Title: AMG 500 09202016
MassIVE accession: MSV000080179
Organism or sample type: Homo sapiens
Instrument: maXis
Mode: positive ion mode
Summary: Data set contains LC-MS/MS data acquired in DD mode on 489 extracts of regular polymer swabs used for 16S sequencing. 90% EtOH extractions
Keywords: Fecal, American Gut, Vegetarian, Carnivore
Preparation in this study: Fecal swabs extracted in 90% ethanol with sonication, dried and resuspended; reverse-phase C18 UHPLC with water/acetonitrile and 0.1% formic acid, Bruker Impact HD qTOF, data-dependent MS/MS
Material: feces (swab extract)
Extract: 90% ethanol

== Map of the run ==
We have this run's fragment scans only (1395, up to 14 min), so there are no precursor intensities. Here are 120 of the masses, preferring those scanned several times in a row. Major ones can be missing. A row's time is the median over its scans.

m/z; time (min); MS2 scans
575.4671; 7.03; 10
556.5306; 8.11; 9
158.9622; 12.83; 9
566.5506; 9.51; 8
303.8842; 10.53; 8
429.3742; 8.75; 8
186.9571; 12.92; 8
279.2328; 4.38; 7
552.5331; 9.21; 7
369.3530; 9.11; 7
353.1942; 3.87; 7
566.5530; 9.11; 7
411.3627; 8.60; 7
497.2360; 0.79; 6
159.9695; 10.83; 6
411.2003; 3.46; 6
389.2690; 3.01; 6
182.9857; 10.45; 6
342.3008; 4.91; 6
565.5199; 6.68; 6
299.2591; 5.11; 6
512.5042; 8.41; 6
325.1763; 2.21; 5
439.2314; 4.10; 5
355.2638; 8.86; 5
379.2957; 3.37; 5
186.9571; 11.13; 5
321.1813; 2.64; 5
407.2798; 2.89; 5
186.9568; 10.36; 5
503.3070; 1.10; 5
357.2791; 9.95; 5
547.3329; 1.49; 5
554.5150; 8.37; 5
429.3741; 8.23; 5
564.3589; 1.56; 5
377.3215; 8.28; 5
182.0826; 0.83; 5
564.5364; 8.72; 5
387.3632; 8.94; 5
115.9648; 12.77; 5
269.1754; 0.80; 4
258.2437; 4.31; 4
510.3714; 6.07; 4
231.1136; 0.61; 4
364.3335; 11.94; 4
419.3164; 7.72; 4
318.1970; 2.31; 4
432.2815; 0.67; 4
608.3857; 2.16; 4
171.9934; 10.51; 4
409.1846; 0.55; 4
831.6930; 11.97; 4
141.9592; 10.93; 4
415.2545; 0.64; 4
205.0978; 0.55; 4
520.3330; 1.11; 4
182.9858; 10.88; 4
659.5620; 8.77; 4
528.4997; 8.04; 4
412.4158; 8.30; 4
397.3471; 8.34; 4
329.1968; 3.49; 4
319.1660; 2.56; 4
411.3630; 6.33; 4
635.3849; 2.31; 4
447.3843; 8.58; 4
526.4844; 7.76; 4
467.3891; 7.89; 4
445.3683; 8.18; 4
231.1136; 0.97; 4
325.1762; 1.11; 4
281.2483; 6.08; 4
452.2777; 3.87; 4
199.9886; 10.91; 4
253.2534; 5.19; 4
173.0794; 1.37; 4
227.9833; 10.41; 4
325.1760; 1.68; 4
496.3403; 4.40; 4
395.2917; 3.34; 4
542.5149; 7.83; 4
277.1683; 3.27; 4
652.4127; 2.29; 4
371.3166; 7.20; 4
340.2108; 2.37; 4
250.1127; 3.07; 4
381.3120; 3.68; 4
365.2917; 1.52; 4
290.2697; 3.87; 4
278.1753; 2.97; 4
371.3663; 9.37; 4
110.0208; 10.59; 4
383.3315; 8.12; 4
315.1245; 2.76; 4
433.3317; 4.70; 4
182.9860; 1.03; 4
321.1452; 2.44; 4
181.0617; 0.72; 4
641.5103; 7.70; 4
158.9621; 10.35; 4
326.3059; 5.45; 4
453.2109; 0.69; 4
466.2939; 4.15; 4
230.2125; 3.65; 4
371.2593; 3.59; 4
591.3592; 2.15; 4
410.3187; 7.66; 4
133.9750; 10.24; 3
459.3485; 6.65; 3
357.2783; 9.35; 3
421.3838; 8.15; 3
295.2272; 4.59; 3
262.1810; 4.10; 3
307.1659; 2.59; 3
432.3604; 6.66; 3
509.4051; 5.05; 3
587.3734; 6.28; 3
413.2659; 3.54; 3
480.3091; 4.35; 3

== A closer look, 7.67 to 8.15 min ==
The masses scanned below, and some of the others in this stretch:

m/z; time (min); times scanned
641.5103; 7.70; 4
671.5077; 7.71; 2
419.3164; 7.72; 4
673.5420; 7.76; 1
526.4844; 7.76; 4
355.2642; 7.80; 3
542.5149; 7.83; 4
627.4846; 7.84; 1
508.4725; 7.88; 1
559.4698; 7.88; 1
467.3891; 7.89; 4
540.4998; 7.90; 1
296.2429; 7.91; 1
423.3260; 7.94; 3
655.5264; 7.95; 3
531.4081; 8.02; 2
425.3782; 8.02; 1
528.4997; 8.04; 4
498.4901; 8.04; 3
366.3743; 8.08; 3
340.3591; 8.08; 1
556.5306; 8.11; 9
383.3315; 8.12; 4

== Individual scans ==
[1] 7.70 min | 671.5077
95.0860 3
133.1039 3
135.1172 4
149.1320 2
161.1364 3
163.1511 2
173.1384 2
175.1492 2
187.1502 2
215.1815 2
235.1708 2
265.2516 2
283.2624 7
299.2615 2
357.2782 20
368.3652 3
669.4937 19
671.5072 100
By mass alone: 135.1172 C10H15+, 95.0860 C7H11+.

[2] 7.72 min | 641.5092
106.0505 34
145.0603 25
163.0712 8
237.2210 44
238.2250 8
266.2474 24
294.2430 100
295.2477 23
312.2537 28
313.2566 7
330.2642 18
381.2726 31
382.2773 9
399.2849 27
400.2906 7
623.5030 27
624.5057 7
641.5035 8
C36H69N2O7+; most likely C36H68N2O7 as [M+H]+. No structure assigned. (p = 0.99). Likely class: Carboxylic acids and derivatives.
Ranked candidates for C36H68N2O7 [M+H]+:
- Topostin D (D640), CCCCCCCCCCCCCC(CC(=O)NCC(=O)NC(CO)C(=O)O)OC(=O)CCCCCCCCCCCC(C)C, p=0.14
- CC(C)CCCCCCCCCCCC(=O)OC(CCCCCCCCCCC(C)C)CC(=O)NCC(=O)NC(CO)C(=O)O, p=0.14
- NAGlySer 15:0/16:0, CCCCCCCCCCCCCCC(=O)OC(CCCCCCCC)CCCCCCC(=O)NCC(=O)NC(CO)C(=O)O, p=0.04
- something else, p=0.68
Peak assignments:
- 623.5030 = C36H67N2O6+ (H2O lost)
- 330.2642 = C18H36NO4+
- 312.2537 = C18H34NO3+
- 294.2430 = C18H32NO2+
- 163.0712 = C5H11N2O4+
- 145.0603 = C5H9N2O3+
- 106.0505 = C3H8NO3+

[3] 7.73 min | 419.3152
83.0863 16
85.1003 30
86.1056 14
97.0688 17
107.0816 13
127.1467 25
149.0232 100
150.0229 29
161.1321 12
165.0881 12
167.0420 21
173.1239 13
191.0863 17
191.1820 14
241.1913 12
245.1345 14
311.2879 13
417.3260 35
Ion formula C26H43O4+; adduct and structure open. This scan alone may not settle the call. Some main peaks are unassigned, so the spectrum may be mixed.

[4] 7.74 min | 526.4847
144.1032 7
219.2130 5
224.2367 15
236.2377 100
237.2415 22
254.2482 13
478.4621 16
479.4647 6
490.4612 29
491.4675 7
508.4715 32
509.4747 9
Ion formula C32H64NO4+; adduct and structure open. (p = 1.00).
Peak assignments:
- 478.4621 = C31H60NO2+ (CH4O2 lost)
- 254.2482 = C16H32NO+
- 236.2377 = C16H30N+
- 144.1032 = C7H14NO2+

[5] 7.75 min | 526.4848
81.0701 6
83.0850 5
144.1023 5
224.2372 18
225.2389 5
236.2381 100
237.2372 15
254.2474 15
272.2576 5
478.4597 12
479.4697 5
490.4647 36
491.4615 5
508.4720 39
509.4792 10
Ion formula C32H64NO4+; adduct and structure open. (p = 1.00).
Peak assignments:
- 508.4720 = C32H62NO3+ (H2O lost)
- 490.4647 = C32H60NO2+ (2 H2O lost)
- 236.2381 = C16H30N+
- 224.2372 = C15H30N+
- 144.1023 = C7H14NO2+
- 83.0850 = C6H11+
- 81.0701 = C6H9+

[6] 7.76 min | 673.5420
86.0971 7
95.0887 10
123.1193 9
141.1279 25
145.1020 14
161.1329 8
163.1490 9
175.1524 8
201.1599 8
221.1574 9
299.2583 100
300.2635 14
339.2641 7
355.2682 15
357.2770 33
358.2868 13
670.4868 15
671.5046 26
Ion formula C42H73O6+; adduct and structure open. (p = 0.94).
Peak assignments:
- 358.2868 = C24H38O2+•
- 299.2583 = C18H35O3+
- 163.1490 = C12H19+
- 161.1329 = C12H17+
- 145.1020 = C11H13+
- 141.1279 = C9H17O+

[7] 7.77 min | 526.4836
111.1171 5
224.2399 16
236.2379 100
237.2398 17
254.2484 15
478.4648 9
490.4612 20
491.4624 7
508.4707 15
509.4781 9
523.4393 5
Ion formula C32H64NO4+; adduct and structure open. (p = 1.00).
Peak assignments:
- 478.4648 = C31H60NO2+ (CH4O2 lost)
- 254.2484 = C16H32NO+
- 236.2379 = C16H30N+
- 111.1171 = C8H15+

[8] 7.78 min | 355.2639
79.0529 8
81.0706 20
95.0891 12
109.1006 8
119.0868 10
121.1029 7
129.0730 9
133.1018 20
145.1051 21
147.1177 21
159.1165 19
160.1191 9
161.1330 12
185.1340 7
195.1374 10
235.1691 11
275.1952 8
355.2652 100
Best ion formula, uncertain: C24H35O2+.

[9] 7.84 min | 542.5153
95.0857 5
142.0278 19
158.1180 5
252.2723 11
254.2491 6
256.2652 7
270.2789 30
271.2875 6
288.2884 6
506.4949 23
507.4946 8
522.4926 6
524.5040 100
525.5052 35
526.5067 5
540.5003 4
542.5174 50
C33H68NO4+; most likely C33H67NO4 as [M+H]+. No structure assigned. (p = 0.96). Likely class: Sphingolipids.
Peak assignments:
- 542.5174 = precursor
- 524.5040 = C33H66NO3+ (H2O lost)
- 506.4949 = C33H64NO2+ (2 H2O lost)
- 270.2789 = C17H36NO+
- 256.2652 = C16H34NO+
- 254.2491 = C16H32NO+
- 158.1180 = C8H16NO2+
- 95.0857 = C7H11+

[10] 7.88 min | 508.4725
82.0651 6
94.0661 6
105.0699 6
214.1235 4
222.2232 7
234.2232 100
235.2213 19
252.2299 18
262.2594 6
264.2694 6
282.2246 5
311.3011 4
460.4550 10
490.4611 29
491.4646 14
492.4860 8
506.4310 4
C32H62NO3+; most likely C32H61NO3 as [M+H]+. No structure assigned. (p = 0.96). Likely class: Fatty Acyls.
Peak assignments:
- 264.2694 = C18H34N+
- 234.2232 = C16H28N+
- 222.2232 = C15H28N+
- 105.0699 = C8H9+
- 94.0661 = C6H8N+
- 82.0651 = C5H8N+

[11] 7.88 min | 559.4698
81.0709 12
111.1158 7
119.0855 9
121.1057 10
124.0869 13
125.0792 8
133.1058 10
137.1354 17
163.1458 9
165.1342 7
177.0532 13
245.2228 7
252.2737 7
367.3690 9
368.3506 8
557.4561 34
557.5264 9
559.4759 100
By mass alone: 124.0869 C6H10N3+, 119.0855 C9H11+.

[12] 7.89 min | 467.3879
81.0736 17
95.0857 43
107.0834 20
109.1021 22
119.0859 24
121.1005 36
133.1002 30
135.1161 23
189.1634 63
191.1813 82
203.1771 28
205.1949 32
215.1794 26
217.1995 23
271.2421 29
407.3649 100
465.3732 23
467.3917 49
Ion formula C32H51O2+; adduct and structure open. This scan alone may not settle the call.

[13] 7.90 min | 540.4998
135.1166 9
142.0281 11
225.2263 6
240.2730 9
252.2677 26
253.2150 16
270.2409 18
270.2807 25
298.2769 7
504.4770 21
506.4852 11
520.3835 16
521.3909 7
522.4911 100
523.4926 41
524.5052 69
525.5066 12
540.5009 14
Ion formula C33H66NO4+; adduct and structure open. This scan alone may not settle the call.

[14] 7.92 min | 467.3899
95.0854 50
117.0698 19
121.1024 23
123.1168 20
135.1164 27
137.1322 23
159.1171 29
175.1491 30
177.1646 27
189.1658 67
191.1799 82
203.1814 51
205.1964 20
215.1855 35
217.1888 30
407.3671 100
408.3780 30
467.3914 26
Ion formula C32H51O2+; adduct and structure open. (p = 1.00). Likely class: Prenol lipids.
Peak assignments:
- 467.3914 = precursor
- 408.3780 = C30H48+•
- 407.3671 = C30H47+ (C2H4O2 lost)
- 205.1964 = C15H25+
- 191.1799 = C14H23+
- 177.1646 = C13H21+
- 175.1491 = C13H19+
- 159.1171 = C12H15+
- 137.1322 = C10H17+
- 135.1164 = C10H15+
- 123.1168 = C9H15+
- 121.1024 = C9H13+
- 117.0698 = C9H9+
- 95.0854 = C7H11+

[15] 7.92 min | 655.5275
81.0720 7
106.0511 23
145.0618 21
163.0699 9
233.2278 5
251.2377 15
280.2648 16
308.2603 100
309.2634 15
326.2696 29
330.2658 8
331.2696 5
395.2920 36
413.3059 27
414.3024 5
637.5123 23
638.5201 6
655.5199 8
C37H71N2O7+; most likely C37H70N2O7 as [M+H]+. No structure assigned. (p = 0.96). Likely class: Carboxylic acids and derivatives.
Ranked candidates for C37H70N2O7 [M+H]+:
- CC(C)CCCCCCCCCCCC(=O)OC(CCCCCCCCCCCC(C)C)CC(=O)NCC(=O)NC(CO)C(=O)O, p=0.49
- NAGlySer 15:0/17:0, CCCCCCCCCCCCCCC(=O)OC(CCCCCCCC)CCCCCCCC(=O)NCC(=O)NC(CO)C(=O)O, p=0.05
- something else, p=0.46
Peak assignments:
- 655.5199 = precursor
- 395.2920 = C22H39N2O4+
- 330.2658 = C18H36NO4+
- 326.2696 = C19H36NO3+
- 308.2603 = C19H34NO2+
- 280.2648 = C18H34NO+
- 251.2377 = C17H31O+
- 233.2278 = C17H29+
- 145.0618 = C5H9N2O3+
- 106.0511 = C3H8NO3+

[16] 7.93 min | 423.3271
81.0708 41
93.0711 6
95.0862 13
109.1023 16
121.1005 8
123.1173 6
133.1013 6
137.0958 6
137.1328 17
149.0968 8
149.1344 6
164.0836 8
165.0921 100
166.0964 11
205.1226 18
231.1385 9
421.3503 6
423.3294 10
Ion formula C29H43O2+; adduct and structure open. (p = 1.00). Likely class: Prenol lipids.
Peak assignments:
- 423.3294 = precursor
- 231.1385 = C15H19O2+
- 205.1226 = C13H17O2+
- 165.0921 = C10H13O2+
- 149.0968 = C10H13O+
- 137.1328 = C10H17+
- 137.0958 = C9H13O+
- 133.1013 = C10H13+
- 123.1173 = C9H15+
- 109.1023 = C8H13+
- 95.0862 = C7H11+
- 93.0711 = C7H9+
- 81.0708 = C6H9+

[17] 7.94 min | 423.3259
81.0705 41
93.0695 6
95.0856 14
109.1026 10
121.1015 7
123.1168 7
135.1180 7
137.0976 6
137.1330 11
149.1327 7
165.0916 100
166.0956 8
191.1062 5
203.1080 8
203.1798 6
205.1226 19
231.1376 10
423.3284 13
Ion formula C29H43O2+; adduct and structure open. (p = 1.00). Likely class: Prenol lipids.
Peak assignments:
- 423.3284 = precursor
- 205.1226 = C13H17O2+
- 203.1798 = C15H23+
- 203.1080 = C13H15O2+
- 165.0916 = C10H13O2+
- 149.1327 = C11H17+
- 137.1330 = C10H17+
- 135.1180 = C10H15+
- 123.1168 = C9H15+
- 121.1015 = C9H13+
- 95.0856 = C7H11+
- 93.0695 = C7H9+
- 81.0705 = C6H9+

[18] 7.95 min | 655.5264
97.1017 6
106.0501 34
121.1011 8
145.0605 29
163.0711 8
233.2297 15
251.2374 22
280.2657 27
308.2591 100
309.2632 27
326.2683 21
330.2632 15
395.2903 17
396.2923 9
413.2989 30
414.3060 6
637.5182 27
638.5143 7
C37H71N2O7+; most likely C37H70N2O7 as [M+H]+. No structure assigned. (p = 0.97). Likely class: Carboxylic acids and derivatives.
Ranked candidates for C37H70N2O7 [M+H]+:
- CC(C)CCCCCCCCCCCC(=O)OC(CCCCCCCCCCCC(C)C)CC(=O)NCC(=O)NC(CO)C(=O)O, p=0.49
- NAGlySer 15:0/17:0, CCCCCCCCCCCCCCC(=O)OC(CCCCCCCC)CCCCCCCC(=O)NCC(=O)NC(CO)C(=O)O, p=0.05
- something else, p=0.46
Peak assignments:
- 637.5182 = C37H69N2O6+ (H2O lost)
- 395.2903 = C22H39N2O4+
- 308.2591 = C19H34NO2+
- 251.2374 = C17H31O+
- 163.0711 = C5H11N2O4+
- 145.0605 = C5H9N2O3+
- 121.1011 = C9H13+
- 106.0501 = C3H8NO3+
- 97.1017 = C7H13+

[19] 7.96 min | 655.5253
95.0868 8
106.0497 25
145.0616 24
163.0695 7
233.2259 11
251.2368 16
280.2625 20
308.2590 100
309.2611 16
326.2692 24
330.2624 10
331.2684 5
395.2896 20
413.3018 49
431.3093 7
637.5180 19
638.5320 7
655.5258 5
C37H71N2O7+; most likely C37H70N2O7 as [M+H]+. No structure assigned. (p = 0.97). Likely class: Carboxylic acids and derivatives.
Ranked candidates for C37H70N2O7 [M+H]+:
- CC(C)CCCCCCCCCCCC(=O)OC(CCCCCCCCCCCC(C)C)CC(=O)NCC(=O)NC(CO)C(=O)O, p=0.49
- NAGlySer 15:0/17:0, CCCCCCCCCCCCCCC(=O)OC(CCCCCCCC)CCCCCCCC(=O)NCC(=O)NC(CO)C(=O)O, p=0.05
- something else, p=0.46
Peak assignments:
- 655.5258 = precursor
- 637.5180 = C37H69N2O6+ (H2O lost)
- 413.3018 = C22H41N2O5+
- 326.2692 = C19H36NO3+
- 308.2590 = C19H34NO2+
- 251.2368 = C17H31O+
- 145.0616 = C5H9N2O3+
- 106.0497 = C3H8NO3+
- 95.0868 = C7H11+

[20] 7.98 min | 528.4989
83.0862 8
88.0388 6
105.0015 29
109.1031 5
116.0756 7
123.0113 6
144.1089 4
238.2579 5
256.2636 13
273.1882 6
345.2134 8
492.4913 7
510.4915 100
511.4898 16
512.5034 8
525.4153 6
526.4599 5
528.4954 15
C32H66NO4+; most likely C32H65NO4 as [M+H]+. No structure assigned. (p = 0.70).
Peak assignments:
- 528.4954 = precursor
- 510.4915 = C32H64NO3+ (H2O lost)
- 256.2636 = C16H34NO+
- 88.0388 = C3H6NO2+
- 83.0862 = C6H11+

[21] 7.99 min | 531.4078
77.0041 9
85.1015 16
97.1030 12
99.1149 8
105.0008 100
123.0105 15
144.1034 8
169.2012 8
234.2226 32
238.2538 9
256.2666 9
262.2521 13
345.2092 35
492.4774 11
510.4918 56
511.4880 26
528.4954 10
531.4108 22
Likely CCCCCCCCCCCCOC(=O)CCSCCC(=O)OCCCCCCC(O)CCCCC or a close isomer (C30H58O5S, [M+H]+). This scan alone may not settle the call. (p = 0.70).
Ranked candidates for C30H58O5S [M+H]+:
- CCCCCCCCCCCCOC(=O)CCSCCC(=O)OCCCCCCC(O)CCCCC, p=0.13
- Didodecyl 3,3'-sulphinylbispropionate, CCCCCCCCCCCCOC(=O)CC[S+]([O-])CCC(=O)OCCCCCCCCCCCC, p=0.13
- something else, p=0.74
Peak assignments:
- 531.4108 = precursor
- 345.2092 = C18H33O4S+
- 123.0105 = C3H7O3S+
- 105.0008 = C3H5O2S+
- 85.1015 = C6H13+

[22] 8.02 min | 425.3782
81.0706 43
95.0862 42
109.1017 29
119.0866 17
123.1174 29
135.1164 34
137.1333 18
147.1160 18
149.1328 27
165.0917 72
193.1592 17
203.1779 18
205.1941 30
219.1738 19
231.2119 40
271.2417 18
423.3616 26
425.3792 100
Ion formula C30H49O+; adduct and structure open. (p = 1.00). Likely class: Prenol lipids.
Peak assignments:
- 425.3792 = precursor
- 231.2119 = C17H27+
- 193.1592 = C13H21O+
- 149.1328 = C11H17+
- 137.1333 = C10H17+
- 135.1164 = C10H15+
- 123.1174 = C9H15+
- 119.0866 = C9H11+
- 109.1017 = C8H13+
- 95.0862 = C7H11+
- 81.0706 = C6H9+

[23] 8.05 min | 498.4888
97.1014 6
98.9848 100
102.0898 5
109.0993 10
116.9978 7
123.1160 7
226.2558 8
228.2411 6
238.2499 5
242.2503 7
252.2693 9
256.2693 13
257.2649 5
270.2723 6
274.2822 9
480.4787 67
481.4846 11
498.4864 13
Best ion formula, uncertain: C31H64NO3+. Some main peaks are unassigned, so the spectrum may be mixed.

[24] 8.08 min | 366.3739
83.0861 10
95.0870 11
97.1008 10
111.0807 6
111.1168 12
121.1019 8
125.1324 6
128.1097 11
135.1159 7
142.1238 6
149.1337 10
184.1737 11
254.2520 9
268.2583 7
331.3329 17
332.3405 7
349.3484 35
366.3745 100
Likely the lipid FA 24:1 amide (C24H47NO, [M+H]+).

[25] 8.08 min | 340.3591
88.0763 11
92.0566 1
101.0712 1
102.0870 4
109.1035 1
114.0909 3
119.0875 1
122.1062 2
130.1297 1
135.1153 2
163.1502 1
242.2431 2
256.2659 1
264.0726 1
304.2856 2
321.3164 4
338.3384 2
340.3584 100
Best ion formula, uncertain: C22H46NO+. This scan alone may not settle the call.

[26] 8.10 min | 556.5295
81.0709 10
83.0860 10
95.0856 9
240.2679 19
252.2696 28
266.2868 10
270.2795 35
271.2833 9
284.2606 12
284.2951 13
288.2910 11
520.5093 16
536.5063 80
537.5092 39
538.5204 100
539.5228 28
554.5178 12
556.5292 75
C34H70NO4+; most likely C34H69NO4 as [M+H]+. No structure assigned. (p = 0.96). Likely class: Sphingolipids.
Peak assignments:
- 556.5292 = precursor
- 538.5204 = C34H68NO3+ (H2O lost)
- 520.5093 = C34H66NO2+ (2 H2O lost)
- 288.2910 = C17H38NO2+
- 284.2951 = C18H38NO+
- 270.2795 = C17H36NO+
- 252.2696 = C17H34N+
- 95.0856 = C7H11+
- 83.0860 = C6H11+
- 81.0709 = C6H9+

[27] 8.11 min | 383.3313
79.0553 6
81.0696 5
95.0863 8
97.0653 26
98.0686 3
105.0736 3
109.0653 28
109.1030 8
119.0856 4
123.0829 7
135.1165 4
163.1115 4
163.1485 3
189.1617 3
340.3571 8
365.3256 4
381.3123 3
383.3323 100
Ion formula C27H43O+; adduct and structure open. (p = 0.94). Likely class: Steroids and steroid derivatives.
Ranked candidates for C27H42O [M+H]+:
- CCC(C)C=CC(C)C1CCC2C3CCC4=CC(=O)CCC4(C)C3CCC12C, p=0.10
- CC(=CCCC(C)C)C1CCC2C3CCC4=CC(=O)CCC4(C)C3CCC12C, p=0.09
- CC(C)CCCC(C)C1CCC2C3=CCC4=CC(=O)CCC4(C)C3CCC21C, p=0.06
- C=C(CCCC(C)C)C1CCC2C3CCC4=CC(=O)CCC4(C)C3CCC12C, p=0.05
- something else, p=0.70
Peak assignments:
- 383.3323 = precursor
- 163.1485 = C12H19+
- 163.1115 = C11H15O+
- 135.1165 = C10H15+
- 119.0856 = C9H11+
- 109.0653 = C7H9O+
- 97.0653 = C6H9O+
- 95.0863 = C7H11+
- 81.0696 = C6H9+
- 79.0553 = C6H7+

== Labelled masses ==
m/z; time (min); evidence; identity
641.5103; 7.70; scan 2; probably C36H68N2O7 [M+H]+
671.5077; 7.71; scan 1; unknown
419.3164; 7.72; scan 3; probably C26H43O4+ (the spectrum may be mixed)
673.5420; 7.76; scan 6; C42H73O6+
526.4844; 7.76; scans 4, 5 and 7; C32H64NO4+
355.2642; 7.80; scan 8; tentatively C24H35O2+
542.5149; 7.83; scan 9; probably C33H67NO4 [M+H]+
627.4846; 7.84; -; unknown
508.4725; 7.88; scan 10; probably C32H61NO3 [M+H]+
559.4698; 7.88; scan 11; unknown
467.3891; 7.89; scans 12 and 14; probably C32H51O2+
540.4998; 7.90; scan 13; probably C33H66NO4+
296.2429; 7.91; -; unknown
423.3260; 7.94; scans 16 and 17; C29H43O2+
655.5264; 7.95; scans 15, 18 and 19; probably C37H70N2O7 [M+H]+
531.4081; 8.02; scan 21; likely CCCCCCCCCCCCOC(=O)CCSCCC(=O)OCCCCCCC(O)CCCCC or an isomer, C30H58O5S [M+H]+, usually a lab contaminant
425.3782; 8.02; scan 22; C30H49O+
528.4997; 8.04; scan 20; probably C32H65NO4 [M+H]+
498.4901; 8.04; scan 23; tentatively C31H64NO3+ (the spectrum may be mixed)
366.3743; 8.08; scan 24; likely FA 24:1 amide, C24H47NO [M+H]+, usually a lab contaminant
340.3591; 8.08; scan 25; tentatively C22H46NO+
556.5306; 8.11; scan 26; probably C34H69NO4 [M+H]+
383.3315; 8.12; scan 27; C27H43O+